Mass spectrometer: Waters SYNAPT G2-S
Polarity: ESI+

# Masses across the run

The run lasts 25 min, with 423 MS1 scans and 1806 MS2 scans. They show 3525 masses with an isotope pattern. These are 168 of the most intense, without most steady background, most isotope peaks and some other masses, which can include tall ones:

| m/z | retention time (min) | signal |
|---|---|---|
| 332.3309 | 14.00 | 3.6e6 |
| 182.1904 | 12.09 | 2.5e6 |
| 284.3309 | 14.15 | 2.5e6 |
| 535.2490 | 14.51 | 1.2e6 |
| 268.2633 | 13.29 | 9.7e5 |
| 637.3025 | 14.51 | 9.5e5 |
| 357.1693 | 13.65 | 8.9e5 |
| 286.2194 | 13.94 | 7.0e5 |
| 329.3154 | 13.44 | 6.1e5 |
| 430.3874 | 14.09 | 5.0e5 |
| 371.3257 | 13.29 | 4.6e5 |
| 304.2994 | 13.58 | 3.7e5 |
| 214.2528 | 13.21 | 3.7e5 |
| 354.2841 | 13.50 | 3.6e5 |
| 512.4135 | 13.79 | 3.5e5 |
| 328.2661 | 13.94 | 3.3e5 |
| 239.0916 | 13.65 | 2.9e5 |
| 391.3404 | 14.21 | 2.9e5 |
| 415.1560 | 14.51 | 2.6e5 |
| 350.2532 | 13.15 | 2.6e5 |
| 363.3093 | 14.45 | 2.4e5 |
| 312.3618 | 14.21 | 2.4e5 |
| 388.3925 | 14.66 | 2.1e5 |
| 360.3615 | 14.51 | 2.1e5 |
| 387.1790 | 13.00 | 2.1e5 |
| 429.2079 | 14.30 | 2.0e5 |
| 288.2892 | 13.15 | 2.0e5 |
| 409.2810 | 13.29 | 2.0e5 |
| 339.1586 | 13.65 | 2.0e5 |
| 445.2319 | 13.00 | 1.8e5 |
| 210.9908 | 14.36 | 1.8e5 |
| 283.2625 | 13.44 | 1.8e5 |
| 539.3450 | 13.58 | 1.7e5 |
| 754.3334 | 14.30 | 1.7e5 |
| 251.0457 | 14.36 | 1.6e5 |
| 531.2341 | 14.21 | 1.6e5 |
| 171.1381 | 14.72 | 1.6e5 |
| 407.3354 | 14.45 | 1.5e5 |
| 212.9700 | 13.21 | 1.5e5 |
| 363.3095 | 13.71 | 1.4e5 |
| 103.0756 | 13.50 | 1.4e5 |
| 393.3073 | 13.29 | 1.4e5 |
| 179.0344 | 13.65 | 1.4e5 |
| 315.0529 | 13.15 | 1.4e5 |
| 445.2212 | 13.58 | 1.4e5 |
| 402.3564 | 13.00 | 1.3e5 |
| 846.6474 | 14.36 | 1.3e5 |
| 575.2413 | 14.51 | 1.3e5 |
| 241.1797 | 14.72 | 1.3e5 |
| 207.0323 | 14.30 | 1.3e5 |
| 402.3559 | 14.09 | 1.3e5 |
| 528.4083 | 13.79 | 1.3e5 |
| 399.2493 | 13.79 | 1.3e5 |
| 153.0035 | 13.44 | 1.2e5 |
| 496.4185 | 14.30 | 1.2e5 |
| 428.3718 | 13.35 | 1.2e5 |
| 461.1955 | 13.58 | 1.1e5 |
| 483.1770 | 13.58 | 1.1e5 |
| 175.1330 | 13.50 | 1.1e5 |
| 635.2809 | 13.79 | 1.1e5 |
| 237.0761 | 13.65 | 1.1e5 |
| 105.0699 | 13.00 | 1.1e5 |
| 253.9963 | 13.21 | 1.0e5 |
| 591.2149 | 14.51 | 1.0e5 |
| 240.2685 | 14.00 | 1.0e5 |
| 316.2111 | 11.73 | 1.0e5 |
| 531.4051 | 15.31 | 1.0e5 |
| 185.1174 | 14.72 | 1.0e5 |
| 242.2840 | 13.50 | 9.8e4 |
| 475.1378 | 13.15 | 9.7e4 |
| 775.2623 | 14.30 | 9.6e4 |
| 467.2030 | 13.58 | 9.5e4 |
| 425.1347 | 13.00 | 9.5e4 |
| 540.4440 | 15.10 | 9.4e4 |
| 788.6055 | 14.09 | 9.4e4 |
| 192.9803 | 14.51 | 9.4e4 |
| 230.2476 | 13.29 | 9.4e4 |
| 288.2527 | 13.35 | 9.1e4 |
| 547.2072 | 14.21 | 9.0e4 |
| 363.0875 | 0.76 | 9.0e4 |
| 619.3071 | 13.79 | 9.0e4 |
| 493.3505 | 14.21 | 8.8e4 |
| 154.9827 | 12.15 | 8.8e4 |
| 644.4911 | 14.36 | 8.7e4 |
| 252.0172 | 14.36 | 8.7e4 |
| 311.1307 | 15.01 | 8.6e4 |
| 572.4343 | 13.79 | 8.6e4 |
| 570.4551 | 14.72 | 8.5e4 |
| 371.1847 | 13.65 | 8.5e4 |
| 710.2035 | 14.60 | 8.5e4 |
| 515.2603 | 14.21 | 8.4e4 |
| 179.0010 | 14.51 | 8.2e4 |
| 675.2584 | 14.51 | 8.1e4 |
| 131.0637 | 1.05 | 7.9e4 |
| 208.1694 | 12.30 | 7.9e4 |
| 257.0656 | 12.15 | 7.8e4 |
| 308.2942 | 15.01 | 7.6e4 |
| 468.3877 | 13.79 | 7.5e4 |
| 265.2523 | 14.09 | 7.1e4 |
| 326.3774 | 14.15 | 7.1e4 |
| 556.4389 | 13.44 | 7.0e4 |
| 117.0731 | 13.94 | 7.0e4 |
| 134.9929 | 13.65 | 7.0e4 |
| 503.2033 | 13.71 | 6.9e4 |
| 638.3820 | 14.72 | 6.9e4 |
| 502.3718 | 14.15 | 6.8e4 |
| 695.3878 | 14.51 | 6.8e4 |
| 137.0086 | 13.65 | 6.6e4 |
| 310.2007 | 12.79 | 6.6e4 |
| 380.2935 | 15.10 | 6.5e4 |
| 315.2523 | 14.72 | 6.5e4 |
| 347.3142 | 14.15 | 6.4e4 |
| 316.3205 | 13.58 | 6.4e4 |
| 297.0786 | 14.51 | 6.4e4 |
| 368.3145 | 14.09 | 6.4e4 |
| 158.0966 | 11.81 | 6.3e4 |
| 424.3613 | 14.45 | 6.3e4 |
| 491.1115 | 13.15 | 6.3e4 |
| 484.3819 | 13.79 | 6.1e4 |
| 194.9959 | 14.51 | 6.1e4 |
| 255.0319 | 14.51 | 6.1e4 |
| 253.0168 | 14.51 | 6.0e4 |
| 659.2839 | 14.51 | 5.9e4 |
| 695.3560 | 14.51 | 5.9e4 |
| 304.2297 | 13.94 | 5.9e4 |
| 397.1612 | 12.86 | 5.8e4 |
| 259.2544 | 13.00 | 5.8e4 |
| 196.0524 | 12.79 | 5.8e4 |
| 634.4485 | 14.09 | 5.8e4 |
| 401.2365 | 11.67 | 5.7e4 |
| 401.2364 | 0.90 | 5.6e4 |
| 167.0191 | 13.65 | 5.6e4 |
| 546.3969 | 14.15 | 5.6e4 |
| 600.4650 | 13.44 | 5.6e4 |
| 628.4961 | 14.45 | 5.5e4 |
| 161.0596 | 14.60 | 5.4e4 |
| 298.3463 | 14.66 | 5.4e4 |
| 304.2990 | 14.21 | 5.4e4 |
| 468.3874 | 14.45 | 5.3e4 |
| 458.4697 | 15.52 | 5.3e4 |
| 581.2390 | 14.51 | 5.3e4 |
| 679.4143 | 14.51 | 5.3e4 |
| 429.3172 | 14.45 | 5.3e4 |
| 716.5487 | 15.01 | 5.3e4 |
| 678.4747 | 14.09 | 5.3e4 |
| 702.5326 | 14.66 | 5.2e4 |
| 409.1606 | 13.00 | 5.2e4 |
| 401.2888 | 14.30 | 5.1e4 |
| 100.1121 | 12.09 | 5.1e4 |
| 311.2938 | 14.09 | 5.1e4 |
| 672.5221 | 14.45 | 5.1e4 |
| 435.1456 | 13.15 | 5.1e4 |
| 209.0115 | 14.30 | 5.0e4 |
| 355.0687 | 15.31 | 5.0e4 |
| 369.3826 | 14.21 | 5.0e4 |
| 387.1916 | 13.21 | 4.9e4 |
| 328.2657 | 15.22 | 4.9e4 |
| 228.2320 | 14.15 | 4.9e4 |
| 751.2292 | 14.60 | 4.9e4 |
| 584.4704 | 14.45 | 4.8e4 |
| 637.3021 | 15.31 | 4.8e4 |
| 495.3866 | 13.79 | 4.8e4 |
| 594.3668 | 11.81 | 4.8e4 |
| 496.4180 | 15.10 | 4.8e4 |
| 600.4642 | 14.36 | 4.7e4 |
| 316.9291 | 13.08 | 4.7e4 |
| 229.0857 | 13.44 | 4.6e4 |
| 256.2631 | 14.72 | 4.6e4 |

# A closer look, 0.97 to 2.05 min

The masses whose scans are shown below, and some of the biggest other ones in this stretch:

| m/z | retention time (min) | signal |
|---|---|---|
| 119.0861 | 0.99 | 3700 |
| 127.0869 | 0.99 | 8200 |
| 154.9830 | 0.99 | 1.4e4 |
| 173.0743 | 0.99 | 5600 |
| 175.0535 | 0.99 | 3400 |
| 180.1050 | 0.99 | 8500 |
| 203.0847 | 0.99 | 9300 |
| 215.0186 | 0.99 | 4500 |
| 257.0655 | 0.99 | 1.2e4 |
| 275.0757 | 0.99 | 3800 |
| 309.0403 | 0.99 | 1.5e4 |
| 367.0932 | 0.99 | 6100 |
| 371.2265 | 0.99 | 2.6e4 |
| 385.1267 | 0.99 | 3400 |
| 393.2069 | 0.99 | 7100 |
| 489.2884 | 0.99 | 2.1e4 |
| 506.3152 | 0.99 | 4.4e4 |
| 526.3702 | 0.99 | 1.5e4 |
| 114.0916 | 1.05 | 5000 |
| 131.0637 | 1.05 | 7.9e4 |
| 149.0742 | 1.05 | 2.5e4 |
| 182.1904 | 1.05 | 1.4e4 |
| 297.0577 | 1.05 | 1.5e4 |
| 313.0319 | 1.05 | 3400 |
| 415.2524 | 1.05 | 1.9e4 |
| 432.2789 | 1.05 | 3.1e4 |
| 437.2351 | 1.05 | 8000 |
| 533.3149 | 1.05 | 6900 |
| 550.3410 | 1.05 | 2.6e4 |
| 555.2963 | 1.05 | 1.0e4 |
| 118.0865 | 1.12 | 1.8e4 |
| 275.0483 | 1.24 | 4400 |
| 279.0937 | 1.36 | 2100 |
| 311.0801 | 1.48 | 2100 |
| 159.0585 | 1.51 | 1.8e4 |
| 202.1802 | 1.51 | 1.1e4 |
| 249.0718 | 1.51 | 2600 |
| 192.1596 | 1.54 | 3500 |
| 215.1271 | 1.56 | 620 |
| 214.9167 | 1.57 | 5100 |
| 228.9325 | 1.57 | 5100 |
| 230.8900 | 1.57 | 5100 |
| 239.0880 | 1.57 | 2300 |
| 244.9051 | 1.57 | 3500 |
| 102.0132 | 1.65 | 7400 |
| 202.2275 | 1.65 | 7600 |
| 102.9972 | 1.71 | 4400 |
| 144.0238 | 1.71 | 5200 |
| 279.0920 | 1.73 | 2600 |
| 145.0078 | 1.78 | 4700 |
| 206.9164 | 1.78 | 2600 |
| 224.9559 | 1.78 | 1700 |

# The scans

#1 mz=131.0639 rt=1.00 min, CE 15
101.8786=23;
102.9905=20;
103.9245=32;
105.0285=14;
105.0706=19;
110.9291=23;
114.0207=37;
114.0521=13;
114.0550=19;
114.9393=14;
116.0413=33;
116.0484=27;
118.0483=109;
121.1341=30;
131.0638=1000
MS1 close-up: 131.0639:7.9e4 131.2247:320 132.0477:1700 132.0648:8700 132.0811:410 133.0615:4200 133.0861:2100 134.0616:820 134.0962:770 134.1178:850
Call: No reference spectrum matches. No formula scored well.

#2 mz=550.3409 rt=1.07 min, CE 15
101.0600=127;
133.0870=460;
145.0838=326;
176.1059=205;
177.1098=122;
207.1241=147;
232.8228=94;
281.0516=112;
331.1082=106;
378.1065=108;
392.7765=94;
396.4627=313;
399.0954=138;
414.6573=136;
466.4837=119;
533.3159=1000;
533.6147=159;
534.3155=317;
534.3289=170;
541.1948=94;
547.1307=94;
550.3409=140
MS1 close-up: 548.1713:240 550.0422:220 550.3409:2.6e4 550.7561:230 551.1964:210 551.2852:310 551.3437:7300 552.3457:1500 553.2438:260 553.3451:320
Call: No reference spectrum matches. No formula scored well. Mass differences fit NH3 to 533.3159.

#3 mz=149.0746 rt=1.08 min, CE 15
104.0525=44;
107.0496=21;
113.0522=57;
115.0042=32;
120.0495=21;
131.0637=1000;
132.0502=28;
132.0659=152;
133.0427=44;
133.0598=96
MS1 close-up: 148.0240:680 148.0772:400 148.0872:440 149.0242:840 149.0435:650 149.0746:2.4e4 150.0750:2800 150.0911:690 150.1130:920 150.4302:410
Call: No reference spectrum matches. Formula candidates: C5H13N2OS+, score 0.27. Mass differences fit H2O to 131.0637.

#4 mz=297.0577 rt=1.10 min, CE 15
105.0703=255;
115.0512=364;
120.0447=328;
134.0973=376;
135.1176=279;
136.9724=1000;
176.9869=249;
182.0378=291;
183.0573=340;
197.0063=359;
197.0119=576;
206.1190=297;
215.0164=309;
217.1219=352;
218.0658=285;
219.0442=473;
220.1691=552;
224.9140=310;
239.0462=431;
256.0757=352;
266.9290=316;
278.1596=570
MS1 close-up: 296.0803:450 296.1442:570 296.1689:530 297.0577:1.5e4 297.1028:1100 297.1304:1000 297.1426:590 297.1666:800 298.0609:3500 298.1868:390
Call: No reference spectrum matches. No formula scored well.

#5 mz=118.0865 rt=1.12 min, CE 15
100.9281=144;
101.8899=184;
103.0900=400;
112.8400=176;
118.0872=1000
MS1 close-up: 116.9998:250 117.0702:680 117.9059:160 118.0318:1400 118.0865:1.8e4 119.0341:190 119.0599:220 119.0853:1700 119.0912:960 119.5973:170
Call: Tentative composition C5H12NO2+. A better scan would help confirm this.

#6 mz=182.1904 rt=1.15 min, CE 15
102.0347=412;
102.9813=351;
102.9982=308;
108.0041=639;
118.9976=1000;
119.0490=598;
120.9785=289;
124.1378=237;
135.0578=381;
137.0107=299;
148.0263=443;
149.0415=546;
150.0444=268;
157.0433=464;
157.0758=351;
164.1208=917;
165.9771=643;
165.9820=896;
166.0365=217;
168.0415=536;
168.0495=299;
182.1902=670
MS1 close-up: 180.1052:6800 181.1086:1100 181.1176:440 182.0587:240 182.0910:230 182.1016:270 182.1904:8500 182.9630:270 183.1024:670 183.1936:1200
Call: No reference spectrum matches. No formula scored well.

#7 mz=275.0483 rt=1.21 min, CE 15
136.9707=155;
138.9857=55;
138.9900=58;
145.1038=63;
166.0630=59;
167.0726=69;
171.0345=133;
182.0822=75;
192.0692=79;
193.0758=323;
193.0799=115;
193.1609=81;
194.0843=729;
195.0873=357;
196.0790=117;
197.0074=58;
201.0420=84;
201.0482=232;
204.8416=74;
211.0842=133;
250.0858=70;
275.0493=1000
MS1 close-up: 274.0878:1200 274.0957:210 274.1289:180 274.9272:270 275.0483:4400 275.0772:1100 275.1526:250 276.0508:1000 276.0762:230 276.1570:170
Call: Tentatively Ensulizole, O=S(=O)(O)c1ccc2nc(-c3ccccc3)[nH]c2c1 (C13H10N2O3S, [M+H]+). (p = 0.62).
Candidates for C13H10N2O3S [M+H]+, with the chance of each: Ensulizole, O=S(=O)(O)c1ccc2nc(-c3ccccc3)[nH]c2c1 (0.62); not listed (0.38)
Assigned peaks: m/z 275.0493 C13H11N2O3S+ (precursor); m/z 201.0482 C11H9N2S+ (loss of C2H2O3); m/z 201.0420 C11H7NO3+•; m/z 194.0843 C13H10N2+•; m/z 193.0758 C13H9N2+ (loss of H2O3S); m/z 192.0692 C13H8N2+•

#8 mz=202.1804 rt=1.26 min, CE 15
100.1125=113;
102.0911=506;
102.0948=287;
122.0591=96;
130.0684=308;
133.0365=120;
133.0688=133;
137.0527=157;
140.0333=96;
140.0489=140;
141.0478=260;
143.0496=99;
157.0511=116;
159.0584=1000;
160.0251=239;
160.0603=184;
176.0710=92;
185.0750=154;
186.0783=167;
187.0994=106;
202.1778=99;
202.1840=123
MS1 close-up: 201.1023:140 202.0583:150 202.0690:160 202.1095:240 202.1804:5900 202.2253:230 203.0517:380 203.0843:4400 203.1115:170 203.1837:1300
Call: Tentative composition C11H24NO2+. The call may need more than this one scan. Much of the strong signal is not assigned to this ion.

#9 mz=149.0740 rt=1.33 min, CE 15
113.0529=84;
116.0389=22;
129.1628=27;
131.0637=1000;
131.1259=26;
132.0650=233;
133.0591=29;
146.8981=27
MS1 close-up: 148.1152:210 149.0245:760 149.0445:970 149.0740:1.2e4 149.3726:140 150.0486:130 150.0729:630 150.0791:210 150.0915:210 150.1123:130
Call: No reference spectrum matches. Formula candidates: C5H13N2OS+, score 0.50. Mass differences fit H2O to 131.0637.

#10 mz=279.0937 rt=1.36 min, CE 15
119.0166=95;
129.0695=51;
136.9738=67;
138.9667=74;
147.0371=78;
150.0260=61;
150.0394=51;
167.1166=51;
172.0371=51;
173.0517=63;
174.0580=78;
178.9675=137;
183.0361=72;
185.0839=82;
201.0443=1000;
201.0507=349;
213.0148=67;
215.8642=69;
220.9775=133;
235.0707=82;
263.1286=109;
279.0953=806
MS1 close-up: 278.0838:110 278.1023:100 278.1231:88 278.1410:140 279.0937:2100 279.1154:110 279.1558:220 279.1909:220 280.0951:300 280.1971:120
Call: Tentative composition C18H16OP+. Much of the strong signal is not assigned to this ion.

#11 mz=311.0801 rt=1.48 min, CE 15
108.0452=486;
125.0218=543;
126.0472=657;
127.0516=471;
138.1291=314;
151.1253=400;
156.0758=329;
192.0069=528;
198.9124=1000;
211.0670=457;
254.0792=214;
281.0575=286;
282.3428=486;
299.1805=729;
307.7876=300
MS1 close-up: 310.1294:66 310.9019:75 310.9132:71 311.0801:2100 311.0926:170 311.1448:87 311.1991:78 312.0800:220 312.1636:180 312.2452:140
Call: Tentative composition C12H15N4O4S+. The call may need more than this one scan.

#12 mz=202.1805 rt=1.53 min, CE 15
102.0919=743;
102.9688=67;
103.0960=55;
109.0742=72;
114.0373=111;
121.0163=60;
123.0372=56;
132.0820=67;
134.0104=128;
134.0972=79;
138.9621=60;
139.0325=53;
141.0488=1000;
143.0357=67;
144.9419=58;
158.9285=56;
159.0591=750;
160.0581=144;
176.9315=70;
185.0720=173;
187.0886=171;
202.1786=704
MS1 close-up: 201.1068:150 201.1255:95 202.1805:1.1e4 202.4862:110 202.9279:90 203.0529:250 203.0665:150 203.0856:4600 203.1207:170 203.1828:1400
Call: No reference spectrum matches. No formula scored well.

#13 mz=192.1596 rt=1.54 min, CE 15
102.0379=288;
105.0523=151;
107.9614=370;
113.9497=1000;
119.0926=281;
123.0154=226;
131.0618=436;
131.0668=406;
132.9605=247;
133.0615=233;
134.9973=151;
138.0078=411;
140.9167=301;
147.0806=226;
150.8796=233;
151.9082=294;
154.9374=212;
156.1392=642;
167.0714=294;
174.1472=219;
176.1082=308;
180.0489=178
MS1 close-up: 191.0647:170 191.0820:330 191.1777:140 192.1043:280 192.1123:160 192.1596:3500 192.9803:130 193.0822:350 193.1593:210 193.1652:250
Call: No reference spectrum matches. No formula scored well. Mass differences fit 2 H2O to 156.1392.

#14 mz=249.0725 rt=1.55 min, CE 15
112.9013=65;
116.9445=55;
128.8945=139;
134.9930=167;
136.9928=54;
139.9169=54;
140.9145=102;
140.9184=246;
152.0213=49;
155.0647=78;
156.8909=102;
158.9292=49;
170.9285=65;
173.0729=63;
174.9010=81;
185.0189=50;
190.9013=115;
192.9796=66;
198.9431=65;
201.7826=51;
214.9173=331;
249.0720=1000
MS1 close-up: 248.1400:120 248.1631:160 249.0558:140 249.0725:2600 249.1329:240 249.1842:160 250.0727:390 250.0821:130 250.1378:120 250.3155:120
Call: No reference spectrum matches. No formula scored well.

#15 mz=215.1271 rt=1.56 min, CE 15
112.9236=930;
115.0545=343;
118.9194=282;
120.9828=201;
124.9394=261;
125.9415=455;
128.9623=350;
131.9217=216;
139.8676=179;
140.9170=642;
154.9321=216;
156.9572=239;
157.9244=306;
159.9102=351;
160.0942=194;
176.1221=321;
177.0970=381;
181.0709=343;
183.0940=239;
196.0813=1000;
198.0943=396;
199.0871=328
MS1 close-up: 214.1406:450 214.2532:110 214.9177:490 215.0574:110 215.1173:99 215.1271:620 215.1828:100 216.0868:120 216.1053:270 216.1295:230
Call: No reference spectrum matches. No formula scored well. The spectrum may be mixed.

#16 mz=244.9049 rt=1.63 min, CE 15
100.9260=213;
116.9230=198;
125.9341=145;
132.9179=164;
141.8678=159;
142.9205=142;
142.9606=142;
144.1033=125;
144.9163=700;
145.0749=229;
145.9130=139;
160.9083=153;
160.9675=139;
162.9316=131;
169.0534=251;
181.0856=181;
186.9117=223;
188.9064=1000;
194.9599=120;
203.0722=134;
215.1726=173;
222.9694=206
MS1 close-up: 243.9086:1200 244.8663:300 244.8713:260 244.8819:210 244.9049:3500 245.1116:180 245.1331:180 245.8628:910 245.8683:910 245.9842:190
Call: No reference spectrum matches. No formula scored well.

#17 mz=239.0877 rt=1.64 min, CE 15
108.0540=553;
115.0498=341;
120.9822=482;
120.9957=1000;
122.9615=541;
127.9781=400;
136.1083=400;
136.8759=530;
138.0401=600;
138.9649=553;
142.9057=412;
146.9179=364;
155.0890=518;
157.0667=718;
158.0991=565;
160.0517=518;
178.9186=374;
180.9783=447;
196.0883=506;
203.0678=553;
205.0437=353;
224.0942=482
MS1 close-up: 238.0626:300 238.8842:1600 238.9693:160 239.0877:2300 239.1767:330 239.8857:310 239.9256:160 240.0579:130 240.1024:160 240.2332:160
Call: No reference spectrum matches. No formula scored well. Mass differences fit 2 H2O to 203.0678. The spectrum may be mixed.

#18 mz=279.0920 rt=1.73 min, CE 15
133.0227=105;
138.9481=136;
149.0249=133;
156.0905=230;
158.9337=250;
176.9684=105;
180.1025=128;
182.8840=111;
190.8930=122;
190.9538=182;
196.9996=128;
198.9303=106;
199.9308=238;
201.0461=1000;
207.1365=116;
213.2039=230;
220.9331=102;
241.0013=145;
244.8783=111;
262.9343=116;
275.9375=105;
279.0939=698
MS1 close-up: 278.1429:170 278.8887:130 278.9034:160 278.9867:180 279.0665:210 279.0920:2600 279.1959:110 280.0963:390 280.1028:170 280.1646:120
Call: Tentatively Triphenylphosphine oxide, O=P(c1ccccc1)(c1ccccc1)c1ccccc1 (C18H15OP, [M+H]+). Much of the strong signal is not assigned to this ion.

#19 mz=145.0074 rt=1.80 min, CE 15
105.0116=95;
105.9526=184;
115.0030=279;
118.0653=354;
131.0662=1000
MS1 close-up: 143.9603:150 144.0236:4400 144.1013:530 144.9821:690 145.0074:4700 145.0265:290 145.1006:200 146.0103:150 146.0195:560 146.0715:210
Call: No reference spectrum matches. No formula scored well.

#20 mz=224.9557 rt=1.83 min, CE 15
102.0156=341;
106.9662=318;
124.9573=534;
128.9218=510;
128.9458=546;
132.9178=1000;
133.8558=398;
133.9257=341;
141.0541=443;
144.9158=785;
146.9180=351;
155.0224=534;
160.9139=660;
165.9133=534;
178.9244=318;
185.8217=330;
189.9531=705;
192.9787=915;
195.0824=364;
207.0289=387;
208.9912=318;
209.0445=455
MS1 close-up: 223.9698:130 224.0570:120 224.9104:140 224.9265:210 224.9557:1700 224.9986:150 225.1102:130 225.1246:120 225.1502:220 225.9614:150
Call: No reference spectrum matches. No formula scored well. The spectrum may be mixed.

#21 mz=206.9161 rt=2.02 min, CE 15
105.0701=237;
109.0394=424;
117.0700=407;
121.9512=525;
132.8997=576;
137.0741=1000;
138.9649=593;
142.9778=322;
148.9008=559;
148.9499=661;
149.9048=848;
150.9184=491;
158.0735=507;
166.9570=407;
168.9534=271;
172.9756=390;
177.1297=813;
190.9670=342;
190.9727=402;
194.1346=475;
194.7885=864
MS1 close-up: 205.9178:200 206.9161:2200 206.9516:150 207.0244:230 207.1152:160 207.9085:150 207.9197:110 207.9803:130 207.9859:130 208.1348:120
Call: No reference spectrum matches. No formula scored well. The spectrum may be mixed.

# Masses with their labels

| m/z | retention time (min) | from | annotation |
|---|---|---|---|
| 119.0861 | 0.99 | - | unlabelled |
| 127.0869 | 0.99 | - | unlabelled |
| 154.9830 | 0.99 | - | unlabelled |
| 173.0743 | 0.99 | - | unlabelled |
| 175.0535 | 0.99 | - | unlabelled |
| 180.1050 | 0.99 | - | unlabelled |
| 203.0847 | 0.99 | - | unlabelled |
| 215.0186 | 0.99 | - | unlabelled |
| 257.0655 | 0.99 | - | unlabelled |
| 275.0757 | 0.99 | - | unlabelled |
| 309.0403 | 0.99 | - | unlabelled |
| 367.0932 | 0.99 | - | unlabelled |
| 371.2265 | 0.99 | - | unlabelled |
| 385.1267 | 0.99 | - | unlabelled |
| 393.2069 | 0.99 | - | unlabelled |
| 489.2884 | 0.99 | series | probably a PEG-type polymer or detergent, one of a series 44.026 Da apart in neutral mass |
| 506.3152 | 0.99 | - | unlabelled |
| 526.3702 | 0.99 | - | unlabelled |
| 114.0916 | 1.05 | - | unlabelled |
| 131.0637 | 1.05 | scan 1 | unlabelled |
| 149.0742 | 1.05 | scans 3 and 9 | unlabelled |
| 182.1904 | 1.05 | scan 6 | unlabelled |
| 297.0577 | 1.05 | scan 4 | unlabelled |
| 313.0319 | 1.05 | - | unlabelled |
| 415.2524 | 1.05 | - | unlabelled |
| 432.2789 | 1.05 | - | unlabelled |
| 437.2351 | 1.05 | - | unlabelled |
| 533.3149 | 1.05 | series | probably a PEG-type polymer or detergent, one of a series 44.026 Da apart in neutral mass |
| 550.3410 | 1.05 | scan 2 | unlabelled |
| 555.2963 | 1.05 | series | probably a PEG-type polymer or detergent, one of a series 44.026 Da apart in neutral mass |
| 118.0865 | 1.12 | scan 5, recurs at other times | tentatively C5H12NO2+ (perhaps background, or a peak's tail) |
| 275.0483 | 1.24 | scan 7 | tentatively Ensulizole, C13H10N2O3S [M+H]+, usually a lab contaminant |
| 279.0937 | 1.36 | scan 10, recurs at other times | tentatively C18H16OP+ (the spectrum may be mixed) (perhaps background, or a peak's tail) |
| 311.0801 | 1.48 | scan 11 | tentatively C12H15N4O4S+ |
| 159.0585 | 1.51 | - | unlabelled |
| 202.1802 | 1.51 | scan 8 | tentatively C11H24NO2+ (the spectrum may be mixed) |
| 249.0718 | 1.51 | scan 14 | unlabelled |
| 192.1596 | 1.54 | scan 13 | unlabelled |
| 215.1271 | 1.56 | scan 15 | unlabelled |
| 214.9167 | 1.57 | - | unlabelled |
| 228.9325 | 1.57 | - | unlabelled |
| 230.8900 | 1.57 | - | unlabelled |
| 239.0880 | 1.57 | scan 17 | unlabelled |
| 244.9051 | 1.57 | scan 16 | unlabelled |
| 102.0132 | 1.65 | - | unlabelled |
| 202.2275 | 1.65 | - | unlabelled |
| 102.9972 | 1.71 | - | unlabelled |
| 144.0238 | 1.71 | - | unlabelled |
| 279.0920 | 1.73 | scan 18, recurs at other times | tentatively Triphenylphosphine oxide, C18H15OP [M+H]+ (the spectrum may be mixed), usually a lab contaminant (perhaps background, or a peak's tail) |
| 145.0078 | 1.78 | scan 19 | unlabelled |
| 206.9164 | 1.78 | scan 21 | unlabelled |
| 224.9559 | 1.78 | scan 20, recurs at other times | unlabelled (perhaps background, or a peak's tail) |